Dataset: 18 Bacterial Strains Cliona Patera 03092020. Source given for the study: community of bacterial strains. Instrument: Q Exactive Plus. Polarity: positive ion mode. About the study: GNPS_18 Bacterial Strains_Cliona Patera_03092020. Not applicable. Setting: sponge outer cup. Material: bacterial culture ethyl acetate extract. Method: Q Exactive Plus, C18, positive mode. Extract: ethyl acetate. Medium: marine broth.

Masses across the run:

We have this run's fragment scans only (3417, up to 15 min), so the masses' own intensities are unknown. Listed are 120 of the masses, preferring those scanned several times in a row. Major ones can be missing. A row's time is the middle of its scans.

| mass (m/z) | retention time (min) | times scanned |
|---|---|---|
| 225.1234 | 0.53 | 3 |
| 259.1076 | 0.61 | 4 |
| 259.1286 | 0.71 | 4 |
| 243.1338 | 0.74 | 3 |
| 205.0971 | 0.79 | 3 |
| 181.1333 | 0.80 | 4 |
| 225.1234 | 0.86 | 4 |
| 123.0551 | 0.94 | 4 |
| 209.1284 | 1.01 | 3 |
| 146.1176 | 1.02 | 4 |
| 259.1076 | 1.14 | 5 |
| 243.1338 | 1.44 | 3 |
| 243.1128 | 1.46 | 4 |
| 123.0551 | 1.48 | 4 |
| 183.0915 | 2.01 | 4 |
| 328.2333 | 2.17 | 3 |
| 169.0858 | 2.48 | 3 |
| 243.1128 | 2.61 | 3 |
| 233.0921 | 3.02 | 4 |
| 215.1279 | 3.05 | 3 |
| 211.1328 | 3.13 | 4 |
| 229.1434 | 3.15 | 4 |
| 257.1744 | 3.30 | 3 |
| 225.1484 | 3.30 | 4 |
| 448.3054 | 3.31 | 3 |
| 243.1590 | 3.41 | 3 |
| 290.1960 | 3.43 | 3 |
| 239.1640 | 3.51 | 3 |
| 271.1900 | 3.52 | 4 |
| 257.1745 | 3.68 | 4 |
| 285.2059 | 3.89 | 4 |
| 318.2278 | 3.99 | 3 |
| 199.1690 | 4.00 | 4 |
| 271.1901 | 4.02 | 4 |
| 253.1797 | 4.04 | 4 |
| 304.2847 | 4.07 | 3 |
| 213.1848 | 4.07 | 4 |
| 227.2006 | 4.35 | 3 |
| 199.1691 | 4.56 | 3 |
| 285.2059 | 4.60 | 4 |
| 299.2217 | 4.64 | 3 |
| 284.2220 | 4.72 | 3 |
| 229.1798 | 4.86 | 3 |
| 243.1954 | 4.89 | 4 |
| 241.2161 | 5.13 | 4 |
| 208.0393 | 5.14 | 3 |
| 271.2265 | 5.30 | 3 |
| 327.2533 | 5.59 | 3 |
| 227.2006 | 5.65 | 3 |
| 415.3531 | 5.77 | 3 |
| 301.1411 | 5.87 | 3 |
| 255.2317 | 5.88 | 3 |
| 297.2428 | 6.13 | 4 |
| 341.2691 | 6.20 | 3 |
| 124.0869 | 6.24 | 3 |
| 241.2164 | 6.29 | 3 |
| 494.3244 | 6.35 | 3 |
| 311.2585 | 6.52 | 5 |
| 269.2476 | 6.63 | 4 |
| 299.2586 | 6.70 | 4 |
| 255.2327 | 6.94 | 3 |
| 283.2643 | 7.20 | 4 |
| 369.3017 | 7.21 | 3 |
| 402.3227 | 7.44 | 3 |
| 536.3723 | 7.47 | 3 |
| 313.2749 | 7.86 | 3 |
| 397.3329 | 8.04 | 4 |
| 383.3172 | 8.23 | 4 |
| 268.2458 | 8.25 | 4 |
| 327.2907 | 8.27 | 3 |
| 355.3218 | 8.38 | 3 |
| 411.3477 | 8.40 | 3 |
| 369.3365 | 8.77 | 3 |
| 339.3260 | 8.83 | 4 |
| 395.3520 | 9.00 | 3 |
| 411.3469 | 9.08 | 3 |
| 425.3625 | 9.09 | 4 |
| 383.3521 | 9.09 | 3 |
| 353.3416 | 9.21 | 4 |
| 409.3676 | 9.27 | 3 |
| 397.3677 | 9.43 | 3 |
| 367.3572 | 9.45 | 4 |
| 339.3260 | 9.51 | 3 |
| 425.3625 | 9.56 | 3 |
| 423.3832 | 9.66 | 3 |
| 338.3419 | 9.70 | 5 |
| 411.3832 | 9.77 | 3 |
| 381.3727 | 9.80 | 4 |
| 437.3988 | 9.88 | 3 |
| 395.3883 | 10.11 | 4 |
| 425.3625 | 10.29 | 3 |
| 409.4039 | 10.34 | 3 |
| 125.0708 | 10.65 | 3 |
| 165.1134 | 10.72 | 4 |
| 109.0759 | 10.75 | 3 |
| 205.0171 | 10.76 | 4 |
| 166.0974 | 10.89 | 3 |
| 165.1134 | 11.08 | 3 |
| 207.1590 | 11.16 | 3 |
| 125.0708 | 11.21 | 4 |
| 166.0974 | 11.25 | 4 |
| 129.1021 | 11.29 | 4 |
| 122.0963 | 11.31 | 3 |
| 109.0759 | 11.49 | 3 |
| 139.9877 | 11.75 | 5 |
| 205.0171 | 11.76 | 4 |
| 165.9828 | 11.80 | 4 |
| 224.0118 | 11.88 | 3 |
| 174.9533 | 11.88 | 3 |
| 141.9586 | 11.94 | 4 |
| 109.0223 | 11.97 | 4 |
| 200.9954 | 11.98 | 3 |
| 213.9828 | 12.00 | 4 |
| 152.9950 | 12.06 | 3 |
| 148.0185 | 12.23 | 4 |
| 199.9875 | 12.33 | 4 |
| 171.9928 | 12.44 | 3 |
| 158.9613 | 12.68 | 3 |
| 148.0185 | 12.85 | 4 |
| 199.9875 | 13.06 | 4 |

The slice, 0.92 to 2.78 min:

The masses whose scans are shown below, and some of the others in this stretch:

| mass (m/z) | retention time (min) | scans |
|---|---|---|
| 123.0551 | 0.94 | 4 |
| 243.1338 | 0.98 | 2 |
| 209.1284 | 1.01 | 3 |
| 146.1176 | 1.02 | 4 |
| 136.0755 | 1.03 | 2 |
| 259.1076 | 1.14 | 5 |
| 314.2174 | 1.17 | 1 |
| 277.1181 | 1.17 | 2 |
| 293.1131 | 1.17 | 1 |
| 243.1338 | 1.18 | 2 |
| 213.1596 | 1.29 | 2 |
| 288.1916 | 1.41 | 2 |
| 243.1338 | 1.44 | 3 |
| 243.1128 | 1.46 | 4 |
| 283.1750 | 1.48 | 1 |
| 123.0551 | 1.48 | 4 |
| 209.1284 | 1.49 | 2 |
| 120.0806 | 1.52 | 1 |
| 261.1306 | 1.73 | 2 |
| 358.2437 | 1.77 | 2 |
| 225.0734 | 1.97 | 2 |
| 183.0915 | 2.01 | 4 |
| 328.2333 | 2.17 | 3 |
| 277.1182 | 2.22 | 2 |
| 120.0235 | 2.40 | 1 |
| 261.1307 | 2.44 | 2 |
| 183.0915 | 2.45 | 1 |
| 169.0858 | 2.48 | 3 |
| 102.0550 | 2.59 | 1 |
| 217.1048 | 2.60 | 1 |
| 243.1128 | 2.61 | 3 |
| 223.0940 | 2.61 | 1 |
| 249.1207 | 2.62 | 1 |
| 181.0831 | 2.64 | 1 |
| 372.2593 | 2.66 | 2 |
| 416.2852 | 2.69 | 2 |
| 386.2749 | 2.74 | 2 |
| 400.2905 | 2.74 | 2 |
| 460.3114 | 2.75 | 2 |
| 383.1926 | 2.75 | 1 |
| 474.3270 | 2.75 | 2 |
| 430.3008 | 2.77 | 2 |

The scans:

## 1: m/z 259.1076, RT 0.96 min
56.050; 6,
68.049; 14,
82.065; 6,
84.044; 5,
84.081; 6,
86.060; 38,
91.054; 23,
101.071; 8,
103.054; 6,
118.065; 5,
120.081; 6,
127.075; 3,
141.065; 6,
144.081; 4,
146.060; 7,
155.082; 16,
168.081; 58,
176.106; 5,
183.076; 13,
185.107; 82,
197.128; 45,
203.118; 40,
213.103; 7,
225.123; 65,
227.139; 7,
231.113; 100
Composition C14H15N2O3+; not identified further.
Peak assignments: 56.050 = C3H6N+; 68.049 = C4H6N+; 82.065 = C5H8N+; 84.044 = C4H6NO+; 84.081 = C5H10N+; 86.060 = C4H8NO+; 91.054 = C7H7+; 101.071 = C4H9N2O+; 103.054 = C8H7+; 118.065 = C8H8N+; 120.081 = C8H10N+; 141.065 = C6H9N2O2+; 144.081 = C10H10N+; 146.060 = C9H8NO+; 155.082 = C7H11N2O2+; 168.081 = C12H10N+ (loss of C2H5NO3); 176.106 = C11H14NO+ (loss of C3HNO2); 183.076 = C8H11N2O3+ (loss of C6H4); 185.107 = C12H13N2+ (loss of C2H2O3); 203.118 = C12H15N2O+ (loss of C2O2); 213.103 = C13H13N2O+ (loss of CH2O2); 231.113 = C13H15N2O2+ (loss of CO)
Candidates for C14H14N2O3 [M+H]+, with the chance of each: 0.19 O=C1NC(=Cc2ccccc2)C(=O)N2CC(O)CC12 (in silico); 0.04 O=C1C(=Cc2ccccc2)NC(=O)C2(O)CCCN12; 0.77 something else

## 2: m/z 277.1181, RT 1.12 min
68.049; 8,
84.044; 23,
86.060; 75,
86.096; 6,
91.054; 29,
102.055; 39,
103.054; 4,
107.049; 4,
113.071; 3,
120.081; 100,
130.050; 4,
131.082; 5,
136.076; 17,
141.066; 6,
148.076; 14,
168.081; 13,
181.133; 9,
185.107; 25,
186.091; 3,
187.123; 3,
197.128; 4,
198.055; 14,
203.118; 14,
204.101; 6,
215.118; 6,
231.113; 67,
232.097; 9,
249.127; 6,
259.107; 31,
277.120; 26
Ion C14H17N2O4+, likely [M+H]+ of C14H16N2O4; structure open. Likely class: Carboxylic acids and derivatives.
Peak assignments: 68.049 = C4H6N+; 84.044 = C4H6NO+; 86.060 = C4H8NO+; 86.096 = C5H12N+; 91.054 = C7H7+; 102.055 = C4H8NO2+; 103.054 = C8H7+; 120.081 = C8H10N+; 131.082 = C5H11N2O2+; 136.076 = C8H10NO+; 141.066 = C6H9N2O2+; 148.076 = C9H10NO+; 168.081 = C12H10N+; 185.107 = C12H13N2+ (loss of C2H4O4); 198.055 = C12H8NO2+; 203.118 = C12H15N2O+ (loss of C2H2O3); 204.101 = C12H14NO2+ (loss of C2H3NO2); 215.118 = C13H15N2O+ (loss of CH2O3); 231.113 = C13H15N2O2+ (loss of CH2O2); 232.097 = C13H14NO3+ (loss of CH3NO); 259.107 = C14H15N2O3+ (loss of H2O); 277.120 = C14H17N2O4+ precursor

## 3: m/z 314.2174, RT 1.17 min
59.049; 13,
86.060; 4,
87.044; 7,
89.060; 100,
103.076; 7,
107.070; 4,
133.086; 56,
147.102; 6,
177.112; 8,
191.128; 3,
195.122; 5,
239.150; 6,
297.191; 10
Ion C13H32NO7+, likely [M+NH4]+ of C13H28O7; structure open. Likely class: Organooxygen compounds.
Peak assignments: 59.049 = C3H7O+; 87.044 = C4H7O2+; 89.060 = C4H9O2+; 103.076 = C5H11O2+; 133.086 = C6H13O3+; 147.102 = C7H15O3+; 195.122 = C8H19O5+; 239.150 = C10H23O6+ (loss of C3H9NO); 297.191 = C13H29O7+ (loss of NH3)

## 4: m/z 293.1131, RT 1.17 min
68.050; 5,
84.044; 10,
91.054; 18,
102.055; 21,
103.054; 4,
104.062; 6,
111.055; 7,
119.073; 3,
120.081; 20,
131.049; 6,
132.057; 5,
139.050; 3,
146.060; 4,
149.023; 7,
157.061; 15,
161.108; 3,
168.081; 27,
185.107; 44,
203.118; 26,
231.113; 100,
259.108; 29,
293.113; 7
Ion C14H17N2O5+, likely [M+H]+ of C14H16N2O5; structure open.
Peak assignments: 68.050 = C4H6N+; 84.044 = C4H6NO+; 91.054 = C7H7+; 102.055 = C4H8NO2+; 111.055 = C5H7N2O+; 120.081 = C8H10N+; 131.049 = C9H7O+; 149.023 = C8H5O3+; 157.061 = C6H9N2O3+; 168.081 = C12H10N+; 185.107 = C12H13N2+; 203.118 = C12H15N2O+ (loss of C2H2O4); 231.113 = C13H15N2O2+ (loss of CH2O3); 293.113 = C14H17N2O5+ precursor

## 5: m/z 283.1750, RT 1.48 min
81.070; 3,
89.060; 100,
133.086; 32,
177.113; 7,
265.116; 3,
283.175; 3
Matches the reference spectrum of Hexaethylene glycol. Formula C12H26O7, ion [M+H]+, structure OCCOCCOCCOCCOCCOCCO.
Peak assignments: 89.060 = C4H9O2+ (*CCOCCO); 133.086 = C6H13O3+ (*CCOCCOCCO); 177.113 = C8H17O4+ (*CCOCCOCCOCCO); 283.175 = C12H27O7+ precursor

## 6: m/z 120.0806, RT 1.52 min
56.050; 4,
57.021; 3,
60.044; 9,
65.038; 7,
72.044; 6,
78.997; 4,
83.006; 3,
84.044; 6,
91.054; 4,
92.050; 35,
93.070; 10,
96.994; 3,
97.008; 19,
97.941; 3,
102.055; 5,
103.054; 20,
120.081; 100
Composition C8H10N+; not identified further.
Peak assignments: 56.050 = C3H6N+ (loss of C5H4); 65.038 = C5H5+ (loss of C3H5N); 91.054 = C7H7+ (loss of CH3N); 92.050 = C6H6N+ (loss of C2H4); 93.070 = C7H9+ (loss of HCN); 103.054 = C8H7+ (loss of NH3); 120.081 = C8H10N+ precursor

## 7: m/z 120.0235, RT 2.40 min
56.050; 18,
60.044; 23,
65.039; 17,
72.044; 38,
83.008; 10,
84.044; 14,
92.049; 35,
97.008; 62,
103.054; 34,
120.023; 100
By mass alone: 60.044 C2H6NO+.

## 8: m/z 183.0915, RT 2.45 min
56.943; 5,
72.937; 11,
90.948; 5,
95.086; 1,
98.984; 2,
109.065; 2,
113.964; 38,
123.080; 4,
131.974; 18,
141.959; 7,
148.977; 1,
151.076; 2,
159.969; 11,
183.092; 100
Reads as inorganic or metal-containing ion. This scan alone may not settle the call.

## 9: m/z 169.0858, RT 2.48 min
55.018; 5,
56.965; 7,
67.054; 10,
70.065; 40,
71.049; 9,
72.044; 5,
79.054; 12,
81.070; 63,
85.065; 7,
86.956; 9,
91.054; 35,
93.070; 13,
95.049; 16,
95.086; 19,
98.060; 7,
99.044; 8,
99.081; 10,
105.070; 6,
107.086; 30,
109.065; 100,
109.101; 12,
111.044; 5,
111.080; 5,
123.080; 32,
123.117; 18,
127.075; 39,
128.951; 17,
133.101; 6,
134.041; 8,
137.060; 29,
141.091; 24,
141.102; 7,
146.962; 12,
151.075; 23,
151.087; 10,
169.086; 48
Mass differences fit CH4O to 137.060, C2H2O to 127.075, CH2O2 to 123.080, C2H4O2 to 109.065. By mass alone: 109.101 C8H13+, 107.086 C8H11+, 105.070 C8H9+, 95.086 C7H11+, 93.070 C7H9+, 91.054 C7H7+, 81.070 C6H9+, 79.054 C6H7+, 67.054 C5H7+.

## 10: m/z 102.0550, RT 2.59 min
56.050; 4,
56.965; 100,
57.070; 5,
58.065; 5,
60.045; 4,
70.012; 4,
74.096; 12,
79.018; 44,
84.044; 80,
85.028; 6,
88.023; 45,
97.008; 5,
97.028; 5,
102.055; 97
Ion formula probably C4H8NO2+.

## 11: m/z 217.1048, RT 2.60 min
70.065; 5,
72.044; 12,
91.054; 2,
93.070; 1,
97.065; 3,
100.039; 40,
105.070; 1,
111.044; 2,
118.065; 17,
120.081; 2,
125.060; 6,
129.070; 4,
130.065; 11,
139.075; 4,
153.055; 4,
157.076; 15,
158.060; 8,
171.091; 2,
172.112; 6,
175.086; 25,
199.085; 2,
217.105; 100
By mass alone: 129.070 C10H9+, 118.065 C8H8N+, 72.044 C3H6NO+, 70.065 C4H8N+.

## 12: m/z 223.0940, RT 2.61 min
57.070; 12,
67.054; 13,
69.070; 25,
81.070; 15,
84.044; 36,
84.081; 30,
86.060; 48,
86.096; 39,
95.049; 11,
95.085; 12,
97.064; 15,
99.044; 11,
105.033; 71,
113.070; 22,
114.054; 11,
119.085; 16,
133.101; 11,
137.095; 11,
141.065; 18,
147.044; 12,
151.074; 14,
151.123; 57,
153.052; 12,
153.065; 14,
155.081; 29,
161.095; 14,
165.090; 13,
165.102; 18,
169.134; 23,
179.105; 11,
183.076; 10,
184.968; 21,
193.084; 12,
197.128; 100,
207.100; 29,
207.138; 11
Mass differences fit CH2O to 193.084. By mass alone: 119.085 C9H11+, 114.054 C5H8NO2+, 113.070 C5H9N2O+, 95.085 C7H11+, 86.096 C5H12N+, 86.060 C4H8NO+, 84.081 C5H10N+, 84.044 C4H6NO+, 81.070 C6H9+, 69.070 C5H9+, 67.054 C5H7+, 57.070 C4H9+.

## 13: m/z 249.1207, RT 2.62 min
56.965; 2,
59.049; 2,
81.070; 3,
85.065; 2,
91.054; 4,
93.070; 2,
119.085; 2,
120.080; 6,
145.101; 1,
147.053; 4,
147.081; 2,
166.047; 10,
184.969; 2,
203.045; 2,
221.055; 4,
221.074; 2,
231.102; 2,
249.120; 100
Ion C11H18N2NaO3+, likely [M+Na]+ of C11H18N2O3; structure open.
Peak assignments: 59.049 = C3H7O+; 81.070 = C6H9+; 85.065 = C5H9O+; 91.054 = C7H7+; 93.070 = C7H9+; 119.085 = C9H11+; 120.080 = C8H10N+; 147.053 = C6H8N2NaO+; 147.081 = C10H11O+; 166.047 = C6H9NNaO3+ (loss of C5H9N); 249.120 = C11H18N2NaO3+ precursor

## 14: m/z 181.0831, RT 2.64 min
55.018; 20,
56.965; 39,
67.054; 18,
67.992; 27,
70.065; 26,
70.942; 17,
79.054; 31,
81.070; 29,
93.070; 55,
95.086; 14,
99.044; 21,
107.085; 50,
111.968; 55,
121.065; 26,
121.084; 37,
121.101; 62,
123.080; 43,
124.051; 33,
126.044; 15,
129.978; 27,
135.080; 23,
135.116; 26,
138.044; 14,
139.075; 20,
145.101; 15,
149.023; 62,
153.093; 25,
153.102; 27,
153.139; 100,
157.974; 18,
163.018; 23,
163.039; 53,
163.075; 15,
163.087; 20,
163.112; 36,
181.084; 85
By mass alone: 95.086 C7H11+, 81.070 C6H9+, 67.054 C5H7+, 55.018 C3H3O+.

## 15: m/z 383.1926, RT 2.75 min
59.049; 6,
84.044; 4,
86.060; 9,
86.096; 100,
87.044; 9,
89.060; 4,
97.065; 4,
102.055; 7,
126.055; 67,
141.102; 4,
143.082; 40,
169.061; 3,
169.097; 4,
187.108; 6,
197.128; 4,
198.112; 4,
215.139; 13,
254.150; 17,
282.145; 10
Ion C17H27N4O6+, likely [M+H]+ of C17H26N4O6; structure open.
Peak assignments: 59.049 = C3H7O+; 84.044 = C4H6NO+; 86.060 = C4H8NO+; 86.096 = C5H12N+; 87.044 = C4H7O2+; 89.060 = C4H9O2+; 102.055 = C4H8NO2+; 126.055 = C6H8NO2+; 141.102 = C7H13N2O+; 143.082 = C6H11N2O2+; 169.097 = C8H13N2O2+; 187.108 = C8H15N2O3+; 197.128 = C10H17N2O2+; 198.112 = C10H16NO3+; 215.139 = C10H19N2O3+; 254.150 = C12H20N3O3+; 282.145 = C13H20N3O4+

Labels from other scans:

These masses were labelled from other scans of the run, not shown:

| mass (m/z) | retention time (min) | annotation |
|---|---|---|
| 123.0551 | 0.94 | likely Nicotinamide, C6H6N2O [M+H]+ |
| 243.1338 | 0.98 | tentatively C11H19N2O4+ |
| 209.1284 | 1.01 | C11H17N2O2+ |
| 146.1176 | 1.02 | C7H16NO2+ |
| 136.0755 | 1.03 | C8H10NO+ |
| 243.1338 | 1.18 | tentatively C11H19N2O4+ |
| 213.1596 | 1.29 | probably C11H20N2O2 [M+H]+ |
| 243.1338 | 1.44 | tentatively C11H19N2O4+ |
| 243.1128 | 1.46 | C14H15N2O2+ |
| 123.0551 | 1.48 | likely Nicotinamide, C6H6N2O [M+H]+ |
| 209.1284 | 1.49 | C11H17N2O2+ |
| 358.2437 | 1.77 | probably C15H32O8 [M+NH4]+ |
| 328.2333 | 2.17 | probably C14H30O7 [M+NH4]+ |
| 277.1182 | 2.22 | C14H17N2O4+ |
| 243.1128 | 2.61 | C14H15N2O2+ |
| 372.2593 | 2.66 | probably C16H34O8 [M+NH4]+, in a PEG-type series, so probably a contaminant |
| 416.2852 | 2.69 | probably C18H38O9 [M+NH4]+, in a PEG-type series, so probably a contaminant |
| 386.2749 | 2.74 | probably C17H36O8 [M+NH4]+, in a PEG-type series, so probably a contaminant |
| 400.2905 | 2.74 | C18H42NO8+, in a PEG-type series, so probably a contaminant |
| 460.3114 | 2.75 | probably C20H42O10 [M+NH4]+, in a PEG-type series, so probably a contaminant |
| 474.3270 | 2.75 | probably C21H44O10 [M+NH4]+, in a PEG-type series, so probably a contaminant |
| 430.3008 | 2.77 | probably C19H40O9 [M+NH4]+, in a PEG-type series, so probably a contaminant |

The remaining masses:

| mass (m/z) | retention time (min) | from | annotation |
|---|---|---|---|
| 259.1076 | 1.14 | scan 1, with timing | probably [M+H-H2O]+ of the molecule that gives 277.1181 (C14H16N2O4) |
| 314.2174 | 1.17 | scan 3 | probably C13H28O7 [M+NH4]+ |
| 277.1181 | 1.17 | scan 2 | probably C14H16N2O4 [M+H]+ |
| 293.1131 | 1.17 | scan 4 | probably C14H16N2O5 [M+H]+ |
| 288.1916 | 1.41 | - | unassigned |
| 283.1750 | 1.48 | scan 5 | putatively Hexaethylene glycol, C12H26O7 [M+H]+, usually a lab contaminant |
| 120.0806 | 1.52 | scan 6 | C8H10N+ |
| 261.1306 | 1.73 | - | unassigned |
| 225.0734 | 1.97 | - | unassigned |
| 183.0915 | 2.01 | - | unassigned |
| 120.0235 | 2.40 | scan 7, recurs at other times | unassigned (perhaps background, or a peak's tail) |
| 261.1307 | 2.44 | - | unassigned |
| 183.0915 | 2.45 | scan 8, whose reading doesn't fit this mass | unassigned |
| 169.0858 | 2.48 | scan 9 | unassigned |
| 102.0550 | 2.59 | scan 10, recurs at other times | tentatively C4H8NO2+ (perhaps background, or a peak's tail) |
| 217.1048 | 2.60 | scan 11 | unassigned |
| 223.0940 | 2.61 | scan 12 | unassigned |
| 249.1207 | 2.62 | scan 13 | probably C11H18N2O3 [M+Na]+ |
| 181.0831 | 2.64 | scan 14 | unassigned |
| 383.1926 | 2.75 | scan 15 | probably C17H26N4O6 [M+H]+ |

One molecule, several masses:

- At 1.17 min, 2 masses probably come from one molecule, C14H16N2O4: 277.1181 [M+H]+ and 259.1076 [M+H-H2O]+.